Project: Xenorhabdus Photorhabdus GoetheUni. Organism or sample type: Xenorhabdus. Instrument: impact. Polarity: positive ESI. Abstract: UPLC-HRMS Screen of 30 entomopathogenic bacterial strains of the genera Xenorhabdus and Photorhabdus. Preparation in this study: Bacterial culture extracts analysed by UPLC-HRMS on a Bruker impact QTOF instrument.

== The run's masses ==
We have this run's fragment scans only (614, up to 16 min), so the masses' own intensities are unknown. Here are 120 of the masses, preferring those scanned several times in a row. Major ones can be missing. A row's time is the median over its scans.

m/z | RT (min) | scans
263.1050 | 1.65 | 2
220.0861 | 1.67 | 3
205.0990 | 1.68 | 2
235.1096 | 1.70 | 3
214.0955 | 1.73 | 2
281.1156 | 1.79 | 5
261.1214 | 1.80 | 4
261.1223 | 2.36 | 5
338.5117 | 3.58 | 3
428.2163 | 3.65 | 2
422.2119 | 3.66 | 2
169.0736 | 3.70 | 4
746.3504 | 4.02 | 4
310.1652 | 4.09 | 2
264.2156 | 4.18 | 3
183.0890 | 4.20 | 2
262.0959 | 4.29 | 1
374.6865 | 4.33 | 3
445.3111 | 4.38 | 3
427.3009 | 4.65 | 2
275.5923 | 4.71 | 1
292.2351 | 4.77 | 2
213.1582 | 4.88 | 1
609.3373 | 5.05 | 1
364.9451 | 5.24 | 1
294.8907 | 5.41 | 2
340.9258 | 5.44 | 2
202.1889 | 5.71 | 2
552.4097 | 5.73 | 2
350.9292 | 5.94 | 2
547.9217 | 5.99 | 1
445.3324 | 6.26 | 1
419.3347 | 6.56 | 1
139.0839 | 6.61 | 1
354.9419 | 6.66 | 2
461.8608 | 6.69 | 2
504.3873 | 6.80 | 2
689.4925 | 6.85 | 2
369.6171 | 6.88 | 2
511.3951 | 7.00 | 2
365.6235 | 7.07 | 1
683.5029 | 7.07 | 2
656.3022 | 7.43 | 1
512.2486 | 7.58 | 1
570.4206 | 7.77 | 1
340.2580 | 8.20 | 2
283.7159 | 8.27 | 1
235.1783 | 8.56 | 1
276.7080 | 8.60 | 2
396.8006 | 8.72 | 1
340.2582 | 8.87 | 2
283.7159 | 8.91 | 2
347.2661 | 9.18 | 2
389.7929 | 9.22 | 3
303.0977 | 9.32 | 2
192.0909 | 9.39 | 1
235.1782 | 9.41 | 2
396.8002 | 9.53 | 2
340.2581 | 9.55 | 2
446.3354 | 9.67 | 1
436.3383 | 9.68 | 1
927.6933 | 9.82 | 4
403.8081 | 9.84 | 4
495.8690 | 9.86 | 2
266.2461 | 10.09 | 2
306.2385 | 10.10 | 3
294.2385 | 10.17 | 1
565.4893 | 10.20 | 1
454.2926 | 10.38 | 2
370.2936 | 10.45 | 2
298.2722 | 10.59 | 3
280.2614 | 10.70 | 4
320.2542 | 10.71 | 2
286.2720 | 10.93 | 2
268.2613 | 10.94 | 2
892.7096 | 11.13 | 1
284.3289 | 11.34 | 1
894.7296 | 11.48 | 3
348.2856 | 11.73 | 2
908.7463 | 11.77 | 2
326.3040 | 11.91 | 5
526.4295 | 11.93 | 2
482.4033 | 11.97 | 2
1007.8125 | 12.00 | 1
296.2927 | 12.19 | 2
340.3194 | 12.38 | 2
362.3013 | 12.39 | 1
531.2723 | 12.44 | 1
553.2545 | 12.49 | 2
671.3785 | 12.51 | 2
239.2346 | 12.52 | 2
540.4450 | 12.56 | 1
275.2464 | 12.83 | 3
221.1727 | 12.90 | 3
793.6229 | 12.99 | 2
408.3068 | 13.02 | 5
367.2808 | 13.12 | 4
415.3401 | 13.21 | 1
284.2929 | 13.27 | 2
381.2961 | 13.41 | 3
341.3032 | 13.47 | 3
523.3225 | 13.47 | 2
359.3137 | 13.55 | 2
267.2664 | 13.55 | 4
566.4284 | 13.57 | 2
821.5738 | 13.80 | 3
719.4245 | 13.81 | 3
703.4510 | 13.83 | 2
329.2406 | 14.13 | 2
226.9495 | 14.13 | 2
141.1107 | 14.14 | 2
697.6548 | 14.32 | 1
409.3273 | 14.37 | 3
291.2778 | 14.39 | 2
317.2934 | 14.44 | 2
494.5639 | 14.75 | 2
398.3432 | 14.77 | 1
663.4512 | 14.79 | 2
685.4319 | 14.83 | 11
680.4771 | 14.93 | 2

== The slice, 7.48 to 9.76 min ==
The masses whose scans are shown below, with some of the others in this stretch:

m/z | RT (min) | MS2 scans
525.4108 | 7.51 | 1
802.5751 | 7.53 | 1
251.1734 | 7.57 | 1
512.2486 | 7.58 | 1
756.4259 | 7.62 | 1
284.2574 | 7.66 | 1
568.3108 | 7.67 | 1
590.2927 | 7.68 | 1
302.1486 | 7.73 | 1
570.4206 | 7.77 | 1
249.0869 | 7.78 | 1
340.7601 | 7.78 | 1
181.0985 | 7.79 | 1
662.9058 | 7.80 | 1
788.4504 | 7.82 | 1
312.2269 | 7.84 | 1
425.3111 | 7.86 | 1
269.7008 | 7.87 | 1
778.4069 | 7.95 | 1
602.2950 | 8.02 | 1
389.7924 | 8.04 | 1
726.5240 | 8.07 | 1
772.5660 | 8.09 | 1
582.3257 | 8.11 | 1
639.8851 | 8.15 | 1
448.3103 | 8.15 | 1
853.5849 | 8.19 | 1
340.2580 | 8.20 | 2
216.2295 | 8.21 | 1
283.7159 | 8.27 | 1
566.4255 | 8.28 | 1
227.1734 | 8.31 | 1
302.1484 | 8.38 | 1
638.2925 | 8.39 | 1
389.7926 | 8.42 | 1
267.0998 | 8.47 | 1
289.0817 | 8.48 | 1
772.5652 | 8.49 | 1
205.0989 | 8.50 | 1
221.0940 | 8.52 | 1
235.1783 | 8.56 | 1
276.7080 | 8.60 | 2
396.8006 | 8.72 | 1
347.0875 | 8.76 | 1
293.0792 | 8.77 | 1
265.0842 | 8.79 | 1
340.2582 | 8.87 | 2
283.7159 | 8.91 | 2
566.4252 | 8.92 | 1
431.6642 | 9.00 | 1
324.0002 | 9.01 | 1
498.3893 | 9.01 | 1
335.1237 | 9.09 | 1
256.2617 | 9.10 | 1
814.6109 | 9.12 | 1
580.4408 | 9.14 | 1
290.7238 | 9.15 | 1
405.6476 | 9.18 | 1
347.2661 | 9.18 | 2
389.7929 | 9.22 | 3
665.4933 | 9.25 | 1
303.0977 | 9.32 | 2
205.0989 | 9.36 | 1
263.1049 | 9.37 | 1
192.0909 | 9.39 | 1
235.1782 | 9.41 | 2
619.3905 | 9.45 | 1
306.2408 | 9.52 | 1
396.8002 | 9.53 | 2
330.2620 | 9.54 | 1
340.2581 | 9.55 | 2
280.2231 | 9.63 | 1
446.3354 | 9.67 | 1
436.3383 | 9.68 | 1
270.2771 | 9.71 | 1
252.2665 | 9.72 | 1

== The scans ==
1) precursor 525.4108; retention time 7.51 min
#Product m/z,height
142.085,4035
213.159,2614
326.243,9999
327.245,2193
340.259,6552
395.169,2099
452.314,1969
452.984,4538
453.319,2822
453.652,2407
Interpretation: No confident formula. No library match.

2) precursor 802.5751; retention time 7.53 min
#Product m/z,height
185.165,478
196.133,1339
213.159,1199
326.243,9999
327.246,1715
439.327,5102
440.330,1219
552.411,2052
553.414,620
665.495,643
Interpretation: Best ion formula, uncertain: C43H76N7O7+. Confidence 0.70. Class: Carboxylic acids and derivatives.
Peaks:
  196.133 = C11H18NO2+
  185.165 = C10H21N2O+

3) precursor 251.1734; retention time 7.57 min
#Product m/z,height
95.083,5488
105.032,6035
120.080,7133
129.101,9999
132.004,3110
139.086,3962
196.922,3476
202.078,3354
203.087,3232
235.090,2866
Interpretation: Candidate ion formulas, none certain: C14H23N2O2+ 0.13. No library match.

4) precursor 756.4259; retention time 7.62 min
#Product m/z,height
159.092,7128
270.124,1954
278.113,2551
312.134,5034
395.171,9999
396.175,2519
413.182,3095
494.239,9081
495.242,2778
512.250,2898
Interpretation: C38H58N7O9+; most likely C38H57N7O9 as [M+H]+. No structure assigned. Confidence 0.89.
Peaks:
  159.092 = C10H11N2+

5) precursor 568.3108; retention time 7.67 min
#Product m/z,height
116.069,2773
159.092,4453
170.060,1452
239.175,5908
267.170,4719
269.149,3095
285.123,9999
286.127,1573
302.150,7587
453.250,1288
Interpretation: Low-mass fragments fit 116.069 C5H10NO2+. No confident formula. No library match.

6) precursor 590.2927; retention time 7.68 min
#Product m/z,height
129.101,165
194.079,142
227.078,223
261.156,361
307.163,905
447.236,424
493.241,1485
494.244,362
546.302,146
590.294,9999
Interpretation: C32H40N5O6+; most likely C32H39N5O6 as [M+H]+. No structure assigned. A better scan would help confirm this. Confidence 0.84.
Peaks:
  590.294 = C32H40N5O6+ precursor
  546.302 = C31H40N5O4+ (loss of CO2)
  493.241 = C27H33N4O5+ (loss of C5H7NO)
  194.079 = C10H12NO3+

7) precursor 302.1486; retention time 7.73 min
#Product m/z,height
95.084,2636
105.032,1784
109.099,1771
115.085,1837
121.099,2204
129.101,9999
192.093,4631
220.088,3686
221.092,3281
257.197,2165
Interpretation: Candidate ion formulas, none certain: C16H20N3O3+ 0.69. The first would be C16H19N3O3 as [M+H]+. If C16H20N3O3+: fragment formulas: 121.099 C9H13+, 115.085 C5H11N2O+, 109.099 C8H13+, 105.032 C7H5O+, 95.084 C7H11+. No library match.

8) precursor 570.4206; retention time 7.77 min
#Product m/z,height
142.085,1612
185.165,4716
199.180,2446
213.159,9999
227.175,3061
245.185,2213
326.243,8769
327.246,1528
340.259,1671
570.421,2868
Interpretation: C29H56N5O6+; most likely C29H55N5O6 as [M+H]+. No structure assigned. Confidence 0.99. Class: Carboxylic acids and derivatives.
Peaks:
  570.421 = C29H56N5O6+ precursor
  340.259 = C18H34N3O3+
  326.243 = C17H32N3O3+
  199.180 = C11H23N2O+
  185.165 = C10H21N2O+
  142.085 = C7H12NO2+

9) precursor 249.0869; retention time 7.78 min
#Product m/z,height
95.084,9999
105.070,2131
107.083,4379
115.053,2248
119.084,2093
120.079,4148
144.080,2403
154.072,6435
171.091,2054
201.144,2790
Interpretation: Candidate ion formulas, none certain: C12H13N2O4+ 0.29. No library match.

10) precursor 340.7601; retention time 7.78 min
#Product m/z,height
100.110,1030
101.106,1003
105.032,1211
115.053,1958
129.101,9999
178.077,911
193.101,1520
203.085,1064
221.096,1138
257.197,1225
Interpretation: Low-mass fragments fit 101.106 C5H13N2+, 100.110 C6H14N+. No confident formula. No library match.

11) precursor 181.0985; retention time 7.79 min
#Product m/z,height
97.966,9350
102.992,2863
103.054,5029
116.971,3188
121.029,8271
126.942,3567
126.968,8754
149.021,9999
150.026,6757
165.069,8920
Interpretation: Best ion formula, uncertain: C14H13+. This spectrum alone may not be enough to confirm it. Much of the strong signal is not assigned to this ion.

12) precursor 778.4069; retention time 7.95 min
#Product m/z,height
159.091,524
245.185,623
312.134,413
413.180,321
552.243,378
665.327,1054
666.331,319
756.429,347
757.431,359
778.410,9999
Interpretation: Best ion formula, uncertain: C38H57N7NaO9+. This ion alone may not settle the call. Confidence 0.55.
Peaks:
  778.410 = C38H57N7NaO9+ precursor
  159.091 = C10H11N2+

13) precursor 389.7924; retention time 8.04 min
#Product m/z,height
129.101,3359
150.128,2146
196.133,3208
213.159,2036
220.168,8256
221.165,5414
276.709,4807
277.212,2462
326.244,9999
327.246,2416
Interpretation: Low-mass fragments fit 150.128 C10H16N+. No confident formula. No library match.

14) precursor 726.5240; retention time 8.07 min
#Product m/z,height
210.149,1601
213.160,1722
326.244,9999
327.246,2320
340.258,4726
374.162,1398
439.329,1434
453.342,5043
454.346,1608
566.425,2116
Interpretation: C40H68N7O5+; most likely C40H67N7O5 as [M+H]+. No structure assigned. Confidence 0.73.
Peaks:
  439.329 = C28H43N2O2+
  210.149 = C12H20NO2+

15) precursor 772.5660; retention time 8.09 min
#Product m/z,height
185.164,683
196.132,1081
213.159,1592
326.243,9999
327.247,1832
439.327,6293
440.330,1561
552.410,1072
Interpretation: C42H74N7O6+; most likely C42H73N7O6 as [M+H]+. No structure assigned. Confidence 0.95. Class: Carboxylic acids and derivatives.
Peaks:
  213.159 = C11H21N2O2+
  196.132 = C11H18NO2+
  185.164 = C10H21N2O+
Candidates for C42H73N7O6 [M+H]+, with the chance of each:
  Rhabdopeptide O, CNC(C(=O)NC(C(=O)N(C)C(C(=O)N(C)C(C(=O)NC(C(=O)N(C)C(C(=O)NCCc1ccccc1)C(C)C)C(C)C)C(C)C)C(C)C)C(C)C)C(C)C 12%
  CNC(C(=O)NC(C(=O)N(C)C(C(=O)N(C)C(C(=O)N(C)C(C(=O)NC(C(=O)NCCc1ccccc1)C(C)C)C(C)C)C(C)C)C(C)C)C(C)C)C(C)C (in silico) 6%
  something else 82%

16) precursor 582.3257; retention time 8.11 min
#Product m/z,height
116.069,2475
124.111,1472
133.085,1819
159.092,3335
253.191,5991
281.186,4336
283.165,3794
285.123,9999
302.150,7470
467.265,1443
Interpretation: Low-mass fragments fit 116.069 C5H10NO2+. No confident formula. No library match.

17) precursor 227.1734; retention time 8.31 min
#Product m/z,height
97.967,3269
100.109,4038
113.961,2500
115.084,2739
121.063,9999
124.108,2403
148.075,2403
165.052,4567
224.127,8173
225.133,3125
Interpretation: Best ion formula, uncertain: C12H23N2O2+. This spectrum alone may not be enough to confirm it. Much of the strong signal is not assigned to this ion.

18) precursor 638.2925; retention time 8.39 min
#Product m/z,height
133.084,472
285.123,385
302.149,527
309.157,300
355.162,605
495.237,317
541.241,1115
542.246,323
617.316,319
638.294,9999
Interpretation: Best ion formula, uncertain: C34H41N5NaO6+. Confidence 0.61.

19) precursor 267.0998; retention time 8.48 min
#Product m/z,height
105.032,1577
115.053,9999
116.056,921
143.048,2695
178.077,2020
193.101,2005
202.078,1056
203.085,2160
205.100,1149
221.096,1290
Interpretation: Best ion formula, uncertain: C17H15O3+. A better scan would help confirm this. Confidence 0.87.
Peaks:
  221.096 = C16H13O+ (loss of CH2O2)
  205.100 = C16H13+ (loss of CH2O3)
  203.085 = C16H11+ (loss of CH2O2 + H2O)
  193.101 = C15H13+ (loss of C2H2O3)
  143.048 = C10H7O+
  115.053 = C9H7+
  105.032 = C7H5O+

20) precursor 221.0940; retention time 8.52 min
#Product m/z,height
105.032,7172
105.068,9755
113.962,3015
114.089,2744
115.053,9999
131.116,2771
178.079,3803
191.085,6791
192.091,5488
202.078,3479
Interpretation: Best ion formula, uncertain: C16H13O+. Confidence 0.69.
Peaks:
  191.085 = C15H11+ (loss of CH2O)
  115.053 = C9H7+
  105.068 = C8H9+
  105.032 = C7H5O+
Candidates for C16H12O [M+H]+, with the chance of each:
  2,5-diphenylfuran, c1ccc(-c2ccc(-c3ccccc3)o2)cc1 24%
  2,4-diphenylfuran, c1ccc(-c2coc(-c3ccccc3)c2)cc1 4%
  something else 72%

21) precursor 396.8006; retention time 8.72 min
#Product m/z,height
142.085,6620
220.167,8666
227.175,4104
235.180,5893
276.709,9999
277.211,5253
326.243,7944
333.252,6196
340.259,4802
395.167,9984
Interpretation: No confident formula. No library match.

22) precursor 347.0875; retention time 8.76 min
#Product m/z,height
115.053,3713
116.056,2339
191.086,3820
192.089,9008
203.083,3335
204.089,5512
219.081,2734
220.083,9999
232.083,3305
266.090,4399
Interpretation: Best ion formula, uncertain: C19H16NaO5+. Confidence 0.63.
Peaks:
  219.081 = C16H11O+
  191.086 = C15H11+
  115.053 = C9H7+

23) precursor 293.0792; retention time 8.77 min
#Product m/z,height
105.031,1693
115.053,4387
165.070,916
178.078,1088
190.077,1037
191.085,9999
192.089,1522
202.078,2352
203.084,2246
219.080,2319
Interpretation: Ion formula C18H13O4+; adduct and structure open. Confidence 1.00.
Peaks:
  219.080 = C16H11O+ (loss of C2H2O3)
  203.084 = C16H11+ (loss of C2H2O4)
  191.085 = C15H11+
  165.070 = C13H9+
  115.053 = C9H7+
  105.031 = C7H5O+

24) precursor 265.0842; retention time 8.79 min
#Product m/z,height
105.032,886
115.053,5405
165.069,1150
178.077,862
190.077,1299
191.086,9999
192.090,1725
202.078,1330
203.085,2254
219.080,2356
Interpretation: Ion formula C17H13O3+; adduct and structure open. Confidence 1.00.
Peaks:
  219.080 = C16H11O+ (loss of CH2O2)
  203.085 = C16H11+ (loss of CH2O3)
  191.086 = C15H11+ (loss of C2H2O3)
  165.069 = C13H9+
  115.053 = C9H7+
  105.032 = C7H5O+

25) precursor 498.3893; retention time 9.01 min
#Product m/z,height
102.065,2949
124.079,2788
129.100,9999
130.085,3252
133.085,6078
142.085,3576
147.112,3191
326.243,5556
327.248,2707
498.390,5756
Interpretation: C27H52N3O5+; most likely C27H51N3O5 as [M+H]+. No structure assigned. A better scan would help confirm this. Confidence 0.73.
Peaks:
  498.390 = C27H52N3O5+ precursor
  326.243 = C17H32N3O3+
  147.112 = C6H15N2O2+
  142.085 = C7H12NO2+
  130.085 = C6H12NO2+
  102.065 = C3H8N3O+

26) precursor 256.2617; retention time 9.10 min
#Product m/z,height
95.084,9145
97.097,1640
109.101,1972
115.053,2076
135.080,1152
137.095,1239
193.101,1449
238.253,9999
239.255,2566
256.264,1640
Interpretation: C16H34NO+; most likely C16H33NO as [M+H]+. No structure assigned. Confidence 0.76.
Peaks:
  256.264 = C16H34NO+ precursor
  238.253 = C16H32N+ (loss of H2O)
  109.101 = C8H13+
  95.084 = C7H11+

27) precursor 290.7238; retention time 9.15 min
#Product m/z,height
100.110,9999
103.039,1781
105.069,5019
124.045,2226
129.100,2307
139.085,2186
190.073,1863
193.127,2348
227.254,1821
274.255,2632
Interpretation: No confident formula. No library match.

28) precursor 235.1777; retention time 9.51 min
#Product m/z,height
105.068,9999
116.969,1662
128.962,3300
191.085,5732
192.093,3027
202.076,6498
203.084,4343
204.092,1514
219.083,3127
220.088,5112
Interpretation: No confident formula. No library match.

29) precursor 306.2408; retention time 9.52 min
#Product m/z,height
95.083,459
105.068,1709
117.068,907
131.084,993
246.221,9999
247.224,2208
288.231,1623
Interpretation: Ion formula C19H32NO2+; adduct and structure open. Confidence 0.98.
Peaks:
  288.231 = C19H30NO+ (loss of H2O)
  246.221 = C17H28N+ (loss of C2H4O2)
  131.084 = C10H11+
  117.068 = C9H9+
  105.068 = C8H9+

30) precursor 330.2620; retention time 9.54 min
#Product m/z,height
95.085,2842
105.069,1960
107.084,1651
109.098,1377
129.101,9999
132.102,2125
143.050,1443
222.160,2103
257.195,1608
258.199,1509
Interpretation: Best ion formula, uncertain: C18H36NO4+. Confidence 0.87.
Peaks:
  132.102 = C6H14NO2+
  109.098 = C8H13+
  107.084 = C8H11+
  105.069 = C8H9+
  95.085 = C7H11+

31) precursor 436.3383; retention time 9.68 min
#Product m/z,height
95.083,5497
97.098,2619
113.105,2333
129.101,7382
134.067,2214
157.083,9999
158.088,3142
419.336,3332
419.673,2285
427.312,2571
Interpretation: Low-mass fragments fit 113.105 C6H13N2+. No confident formula. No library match.

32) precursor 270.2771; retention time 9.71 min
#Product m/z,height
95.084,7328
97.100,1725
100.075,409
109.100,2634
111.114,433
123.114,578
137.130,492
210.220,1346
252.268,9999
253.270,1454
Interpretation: Best ion formula, uncertain: C17H36NO+. A better scan would help confirm this. Confidence 0.73.
Peaks:
  252.268 = C17H34N+ (loss of H2O)
  210.220 = C14H28N+ (loss of C3H8O)
  137.130 = C10H17+
  123.114 = C9H15+
  111.114 = C8H15+
  109.100 = C8H13+
  100.075 = C5H10NO+
  97.100 = C7H13+
  95.084 = C7H11+

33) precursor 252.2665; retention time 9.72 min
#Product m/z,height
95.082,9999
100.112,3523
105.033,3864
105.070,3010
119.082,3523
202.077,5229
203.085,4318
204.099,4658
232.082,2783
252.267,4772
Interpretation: Best ion formula, uncertain: C17H34N+. A better scan would help confirm this. Much of the strong signal is not assigned to this ion.

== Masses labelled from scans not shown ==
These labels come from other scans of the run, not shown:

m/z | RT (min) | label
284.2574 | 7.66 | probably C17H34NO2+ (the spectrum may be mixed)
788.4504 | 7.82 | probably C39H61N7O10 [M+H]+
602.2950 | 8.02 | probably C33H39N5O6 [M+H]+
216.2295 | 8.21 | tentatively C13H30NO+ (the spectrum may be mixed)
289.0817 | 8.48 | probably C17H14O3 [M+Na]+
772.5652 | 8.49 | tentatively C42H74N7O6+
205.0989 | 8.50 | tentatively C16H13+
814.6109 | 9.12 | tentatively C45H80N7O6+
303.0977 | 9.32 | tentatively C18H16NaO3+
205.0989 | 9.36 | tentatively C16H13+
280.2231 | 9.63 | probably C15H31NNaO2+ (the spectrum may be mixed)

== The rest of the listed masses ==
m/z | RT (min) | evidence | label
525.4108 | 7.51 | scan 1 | not assigned
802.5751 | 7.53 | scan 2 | tentatively C43H76N7O7+
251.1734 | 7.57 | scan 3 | not assigned
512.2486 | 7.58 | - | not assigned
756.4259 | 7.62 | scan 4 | probably C38H57N7O9 [M+H]+
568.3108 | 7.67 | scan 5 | not assigned
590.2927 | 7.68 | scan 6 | probably C32H39N5O6 [M+H]+
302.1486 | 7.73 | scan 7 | not assigned
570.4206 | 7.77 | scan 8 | probably C29H55N5O6 [M+H]+
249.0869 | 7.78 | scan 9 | not assigned
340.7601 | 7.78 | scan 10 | not assigned
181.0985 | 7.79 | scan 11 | tentatively C14H13+ (the spectrum may be mixed)
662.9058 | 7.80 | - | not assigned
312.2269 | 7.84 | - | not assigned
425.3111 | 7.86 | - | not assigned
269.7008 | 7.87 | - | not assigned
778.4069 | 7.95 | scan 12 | tentatively C38H57N7NaO9+
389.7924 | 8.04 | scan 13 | not assigned
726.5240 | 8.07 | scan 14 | probably C40H67N7O5 [M+H]+
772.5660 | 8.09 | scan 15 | probably C42H73N7O6 [M+H]+
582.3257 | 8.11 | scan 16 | not assigned
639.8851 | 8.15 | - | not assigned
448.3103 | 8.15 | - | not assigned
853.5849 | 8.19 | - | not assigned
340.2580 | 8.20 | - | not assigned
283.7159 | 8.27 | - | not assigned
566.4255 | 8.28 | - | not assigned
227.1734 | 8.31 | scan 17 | tentatively C12H23N2O2+ (the spectrum may be mixed)
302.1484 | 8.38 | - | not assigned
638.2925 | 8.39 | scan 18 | tentatively C34H41N5NaO6+
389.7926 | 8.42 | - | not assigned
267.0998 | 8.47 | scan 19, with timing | probably [M+H]+ of the molecule that gives 289.0817 (C17H14O3)
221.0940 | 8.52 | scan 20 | tentatively C16H13O+
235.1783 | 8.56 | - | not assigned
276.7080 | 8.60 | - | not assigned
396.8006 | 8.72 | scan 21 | not assigned
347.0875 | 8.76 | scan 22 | tentatively C19H16NaO5+
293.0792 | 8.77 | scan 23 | C18H13O4+
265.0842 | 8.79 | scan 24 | C17H13O3+
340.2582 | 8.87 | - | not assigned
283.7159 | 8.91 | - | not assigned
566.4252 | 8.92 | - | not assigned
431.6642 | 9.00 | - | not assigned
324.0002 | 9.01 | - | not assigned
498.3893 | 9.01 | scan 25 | probably C27H51N3O5 [M+H]+
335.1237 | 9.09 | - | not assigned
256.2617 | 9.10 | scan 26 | probably C16H33NO [M+H]+
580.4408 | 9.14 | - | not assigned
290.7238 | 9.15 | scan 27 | not assigned
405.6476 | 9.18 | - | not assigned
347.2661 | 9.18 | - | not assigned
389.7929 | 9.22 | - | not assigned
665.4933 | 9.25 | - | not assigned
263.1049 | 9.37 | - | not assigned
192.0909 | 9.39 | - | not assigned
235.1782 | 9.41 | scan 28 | not assigned
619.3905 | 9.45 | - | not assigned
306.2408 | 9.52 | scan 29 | C19H32NO2+
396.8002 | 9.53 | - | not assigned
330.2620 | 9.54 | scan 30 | tentatively C18H36NO4+
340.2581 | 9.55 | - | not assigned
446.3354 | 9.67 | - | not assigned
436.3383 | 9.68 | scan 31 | not assigned
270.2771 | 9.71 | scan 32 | tentatively C17H36NO+
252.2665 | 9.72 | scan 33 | tentatively C17H34N+ (the spectrum may be mixed)

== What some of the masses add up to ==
- At 8.48 min, 2 masses probably come from one molecule, C17H14O3: 289.0817 [M+Na]+ and 267.0998 [M+H]+.